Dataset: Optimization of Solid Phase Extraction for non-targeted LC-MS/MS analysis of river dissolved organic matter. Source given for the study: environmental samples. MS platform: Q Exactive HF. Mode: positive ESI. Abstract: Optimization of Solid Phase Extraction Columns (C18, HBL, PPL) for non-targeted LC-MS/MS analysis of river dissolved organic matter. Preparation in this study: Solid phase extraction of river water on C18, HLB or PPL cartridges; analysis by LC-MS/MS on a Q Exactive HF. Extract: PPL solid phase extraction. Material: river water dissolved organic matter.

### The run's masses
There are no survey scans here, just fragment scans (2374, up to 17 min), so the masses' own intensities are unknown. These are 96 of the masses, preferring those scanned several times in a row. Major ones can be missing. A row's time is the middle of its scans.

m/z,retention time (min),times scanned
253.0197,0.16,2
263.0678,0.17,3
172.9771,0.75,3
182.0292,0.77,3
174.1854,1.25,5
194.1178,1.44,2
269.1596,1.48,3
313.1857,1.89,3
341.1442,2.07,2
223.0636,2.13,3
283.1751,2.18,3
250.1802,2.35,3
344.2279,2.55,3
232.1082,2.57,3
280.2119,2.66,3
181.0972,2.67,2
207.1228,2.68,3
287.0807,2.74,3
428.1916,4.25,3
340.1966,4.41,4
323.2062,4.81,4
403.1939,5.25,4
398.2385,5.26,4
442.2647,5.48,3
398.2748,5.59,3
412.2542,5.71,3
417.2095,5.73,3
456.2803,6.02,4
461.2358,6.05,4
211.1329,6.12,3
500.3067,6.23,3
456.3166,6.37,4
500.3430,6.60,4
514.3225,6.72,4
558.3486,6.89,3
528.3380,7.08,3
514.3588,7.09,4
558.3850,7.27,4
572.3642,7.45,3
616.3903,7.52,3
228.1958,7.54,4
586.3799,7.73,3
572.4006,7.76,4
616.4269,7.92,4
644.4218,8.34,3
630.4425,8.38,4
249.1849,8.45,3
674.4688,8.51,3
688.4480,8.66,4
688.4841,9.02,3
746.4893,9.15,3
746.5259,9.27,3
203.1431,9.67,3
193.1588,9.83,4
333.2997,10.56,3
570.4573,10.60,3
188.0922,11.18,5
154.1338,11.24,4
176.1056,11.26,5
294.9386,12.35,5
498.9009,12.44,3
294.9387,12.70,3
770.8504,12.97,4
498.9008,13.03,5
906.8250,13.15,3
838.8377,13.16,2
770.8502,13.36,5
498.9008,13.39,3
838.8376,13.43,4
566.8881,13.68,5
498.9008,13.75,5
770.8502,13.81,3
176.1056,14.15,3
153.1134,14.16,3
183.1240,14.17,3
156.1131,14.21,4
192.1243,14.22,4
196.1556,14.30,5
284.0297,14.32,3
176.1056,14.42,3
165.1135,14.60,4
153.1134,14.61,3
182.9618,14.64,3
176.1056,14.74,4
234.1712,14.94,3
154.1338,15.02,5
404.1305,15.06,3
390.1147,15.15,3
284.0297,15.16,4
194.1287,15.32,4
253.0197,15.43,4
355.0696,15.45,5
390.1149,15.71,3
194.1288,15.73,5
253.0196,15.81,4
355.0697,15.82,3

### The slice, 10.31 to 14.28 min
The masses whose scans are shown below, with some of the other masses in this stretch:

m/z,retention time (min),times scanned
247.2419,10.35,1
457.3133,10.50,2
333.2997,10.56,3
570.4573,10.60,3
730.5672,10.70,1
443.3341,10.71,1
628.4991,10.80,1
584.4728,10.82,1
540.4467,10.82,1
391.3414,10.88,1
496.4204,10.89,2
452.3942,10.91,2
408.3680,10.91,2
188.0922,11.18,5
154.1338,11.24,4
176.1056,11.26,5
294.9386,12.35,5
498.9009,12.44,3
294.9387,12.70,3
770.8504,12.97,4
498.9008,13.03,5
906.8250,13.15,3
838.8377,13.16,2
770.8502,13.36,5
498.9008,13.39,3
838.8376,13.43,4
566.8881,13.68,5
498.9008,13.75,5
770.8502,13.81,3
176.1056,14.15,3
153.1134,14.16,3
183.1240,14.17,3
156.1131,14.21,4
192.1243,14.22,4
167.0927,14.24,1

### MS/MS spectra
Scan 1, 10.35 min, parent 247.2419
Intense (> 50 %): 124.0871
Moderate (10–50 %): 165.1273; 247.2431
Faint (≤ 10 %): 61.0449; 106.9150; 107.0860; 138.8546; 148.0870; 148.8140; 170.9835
Tentative composition C18H31+. This ion alone may not settle the call. Some main peaks are unassigned, so the spectrum may be mixed.

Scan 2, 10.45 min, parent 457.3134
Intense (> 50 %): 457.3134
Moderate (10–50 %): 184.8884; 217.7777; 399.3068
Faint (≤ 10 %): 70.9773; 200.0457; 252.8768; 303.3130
The ion is C23H46NaO7+. This ion alone may not settle the call.

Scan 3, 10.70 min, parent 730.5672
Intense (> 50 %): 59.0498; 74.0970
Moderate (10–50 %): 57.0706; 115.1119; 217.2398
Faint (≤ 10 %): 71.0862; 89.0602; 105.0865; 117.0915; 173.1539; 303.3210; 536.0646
Tentative composition C37H80NO12+. Likely class: Organooxygen compounds.
Fragment ions: m/z 173.1539 C10H21O2+; m/z 117.0915 C6H13O2+; m/z 115.1119 C7H15O+; m/z 89.0602 C4H9O2+; m/z 71.0862 C5H11+; m/z 59.0498 C3H7O+; m/z 57.0706 C4H9+

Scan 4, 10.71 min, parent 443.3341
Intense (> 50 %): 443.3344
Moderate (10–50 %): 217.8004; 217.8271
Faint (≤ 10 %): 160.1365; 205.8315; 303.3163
The ion is C23H48NaO6+. This ion alone may not settle the call.

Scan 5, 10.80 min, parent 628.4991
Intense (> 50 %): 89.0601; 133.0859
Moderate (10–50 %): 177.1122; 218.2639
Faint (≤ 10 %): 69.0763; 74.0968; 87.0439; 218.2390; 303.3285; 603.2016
Tentatively CCCCCCCCCCCCCCOCCOCCOCCOCCOCCOCCOCCOCCOCCO or a related isomer (C32H66O10, [M+NH4]+).
Fragment ions: m/z 177.1122 C8H17O4+; m/z 133.0859 C6H13O3+; m/z 89.0601 C4H9O2+; m/z 87.0439 C4H7O2+

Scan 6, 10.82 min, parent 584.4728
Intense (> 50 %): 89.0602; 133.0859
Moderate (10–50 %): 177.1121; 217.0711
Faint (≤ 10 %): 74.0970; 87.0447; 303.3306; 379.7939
Tentatively CCCCCCCCCCCCCCOCCOCCOCCOCCOCCOCCOCCOCCO or a related isomer (C30H62O9, [M+NH4]+).
Fragment ions: m/z 217.0711 C9H13O6+; m/z 177.1121 C8H17O4+; m/z 133.0859 C6H13O3+; m/z 89.0602 C4H9O2+; m/z 87.0447 C4H7O2+

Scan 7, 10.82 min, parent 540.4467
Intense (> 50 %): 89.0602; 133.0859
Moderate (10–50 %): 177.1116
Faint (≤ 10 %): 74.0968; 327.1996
Tentatively CCCCCCCCCCCCCCOCCOCCOCCOCCOCCOCCOCCO or a related isomer (C28H58O8, [M+NH4]+). Likely class: Organooxygen compounds.

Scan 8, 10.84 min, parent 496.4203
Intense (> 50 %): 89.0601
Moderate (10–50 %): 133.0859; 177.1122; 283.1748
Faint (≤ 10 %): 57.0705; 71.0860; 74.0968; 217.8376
Likely formula C26H54O7 ([M+NH4]+, ion C26H58NO7+).
Fragment ions: m/z 283.1748 C12H27O7+; m/z 71.0860 C5H11+; m/z 57.0705 C4H9+

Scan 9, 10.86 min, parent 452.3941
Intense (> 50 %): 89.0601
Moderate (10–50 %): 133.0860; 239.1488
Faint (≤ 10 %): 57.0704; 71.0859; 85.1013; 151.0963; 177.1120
[M+NH4]+ of C24H50O6; probably CCCCCCCCCCCCCCOCCOCCOCCOCCOCCO or a near isomer.
Fragment ions: m/z 239.1488 C10H23O6+; m/z 151.0963 C6H15O4+; m/z 85.1013 C6H13+; m/z 71.0859 C5H11+; m/z 57.0704 C4H9+

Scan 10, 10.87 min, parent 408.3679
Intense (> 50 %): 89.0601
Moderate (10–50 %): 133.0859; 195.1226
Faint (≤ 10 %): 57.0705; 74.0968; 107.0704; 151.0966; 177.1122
Tentatively 2-[2-[2-(2-tetradecoxyethoxy)ethoxy]ethoxy]ethanol, CCCCCCCCCCCCCCOCCOCCOCCOCCO or a related isomer (C22H46O5, [M+NH4]+). Likely class: Organooxygen compounds.
Fragment ions: m/z 195.1226 C8H19O5+; m/z 151.0966 C6H15O4+; m/z 107.0704 C4H11O3+; m/z 57.0705 C4H9+

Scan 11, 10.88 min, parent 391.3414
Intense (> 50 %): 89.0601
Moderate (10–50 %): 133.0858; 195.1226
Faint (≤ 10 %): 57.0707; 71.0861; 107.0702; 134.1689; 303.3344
Appears at about the same time as scan 10, and the two masses fit one molecule, C22H46O5, as [M+NH4]+ there and [M+H]+ here. [M+H]+ of C22H46O5; probably 2-[2-[2-(2-tetradecoxyethoxy)ethoxy]ethoxy]ethanol, CCCCCCCCCCCCCCOCCOCCOCCOCCO or a near isomer. Likely class: Organooxygen compounds.
Fragment ions: m/z 195.1226 C8H19O5+ (C14H28 lost); m/z 107.0702 C4H11O3+; m/z 71.0861 C5H11+; m/z 57.0707 C4H9+

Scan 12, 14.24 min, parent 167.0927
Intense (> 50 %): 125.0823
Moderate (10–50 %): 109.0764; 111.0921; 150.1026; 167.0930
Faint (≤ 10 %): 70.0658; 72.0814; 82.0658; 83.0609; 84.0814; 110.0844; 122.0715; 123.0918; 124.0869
Likely formula C7H10N4O ([M+H]+, ion C7H11N4O+). Likely class: Organonitrogen compounds.
Structure candidates for C7H10N4O [M+H]+, most likely first: CC(=O)Nc1nc(C)nc(C)n1 (in silico) 0.09; CC(=O)Nc1nnc(C)c(C)n1 (in silico) 0.05; N-(4-amino-2-methylpyrimidin-5-yl)acetamide, CC(=O)Nc1cnc(C)nc1N 0.04; other 0.82
Fragment ions: m/z 167.0930 C7H11N4O+ precursor; m/z 125.0823 C5H9N4+ (C2H2O lost); m/z 124.0869 C6H10N3+ (HNCO lost); m/z 122.0715 C6H8N3+ (CH3NO lost); m/z 111.0921 C6H11N2+ (CN2O lost); m/z 109.0764 C6H9N2+ (CH2N2O lost); m/z 84.0814 C5H10N+ (C2HN3O lost); m/z 83.0609 C4H7N2+ (C3H4N2O lost); m/z 82.0658 C5H8N+ (C2H3N3O lost); m/z 72.0814 C4H10N+ (C3HN3O lost); m/z 70.0658 C4H8N+ (C3H3N3O lost)

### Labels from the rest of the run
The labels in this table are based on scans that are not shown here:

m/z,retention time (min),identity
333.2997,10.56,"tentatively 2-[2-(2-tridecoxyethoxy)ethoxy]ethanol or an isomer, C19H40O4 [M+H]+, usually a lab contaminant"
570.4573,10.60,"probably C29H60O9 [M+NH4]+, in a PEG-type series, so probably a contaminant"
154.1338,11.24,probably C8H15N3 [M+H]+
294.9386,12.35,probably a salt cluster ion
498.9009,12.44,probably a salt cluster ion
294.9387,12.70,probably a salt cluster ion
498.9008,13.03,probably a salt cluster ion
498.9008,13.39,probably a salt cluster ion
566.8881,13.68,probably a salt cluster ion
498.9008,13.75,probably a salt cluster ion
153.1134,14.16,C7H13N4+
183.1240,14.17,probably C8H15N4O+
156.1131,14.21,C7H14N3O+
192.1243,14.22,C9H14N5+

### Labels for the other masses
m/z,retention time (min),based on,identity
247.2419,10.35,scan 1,tentatively C18H31+ (the spectrum may be mixed)
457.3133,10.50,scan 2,probably C23H46NaO7+
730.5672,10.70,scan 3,tentatively C37H80NO12+
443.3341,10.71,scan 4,probably C23H48NaO6+
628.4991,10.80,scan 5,"tentatively CCCCCCCCCCCCCCOCCOCCOCCOCCOCCOCCOCCOCCOCCO or an isomer, C32H66O10 [M+NH4]+, usually a lab contaminant"
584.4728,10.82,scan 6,"tentatively CCCCCCCCCCCCCCOCCOCCOCCOCCOCCOCCOCCOCCO or an isomer, C30H62O9 [M+NH4]+, usually a lab contaminant"
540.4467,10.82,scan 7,"tentatively CCCCCCCCCCCCCCOCCOCCOCCOCCOCCOCCOCCO or an isomer, C28H58O8 [M+NH4]+, usually a lab contaminant"
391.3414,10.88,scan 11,"likely 2-[2-[2-(2-tetradecoxyethoxy)ethoxy]ethoxy]ethanol or an isomer, C22H46O5 [M+H]+, usually a lab contaminant"
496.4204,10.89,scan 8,"probably C26H54O7 [M+NH4]+, in a PEG-type series, so probably a contaminant"
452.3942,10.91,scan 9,"likely CCCCCCCCCCCCCCOCCOCCOCCOCCOCCO or an isomer, C24H50O6 [M+NH4]+, usually a lab contaminant"
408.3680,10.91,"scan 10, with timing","probably [M+NH4]+ of the molecule that gives 391.3414 (C22H46O5), usually a lab contaminant"
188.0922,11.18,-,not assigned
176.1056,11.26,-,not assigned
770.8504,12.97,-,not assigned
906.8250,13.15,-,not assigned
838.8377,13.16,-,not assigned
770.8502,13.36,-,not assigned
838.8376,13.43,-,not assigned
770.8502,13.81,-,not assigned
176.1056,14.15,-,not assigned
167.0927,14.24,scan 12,probably C7H10N4O [M+H]+

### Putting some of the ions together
- At 10.88 min, 2 masses probably come from one molecule, likely 2-[2-[2-(2-tetradecoxyethoxy)ethoxy]ethoxy]ethanol or an isomer (C22H46O5), usually a lab contaminant: 391.3414 [M+H]+ and 408.3680 [M+NH4]+.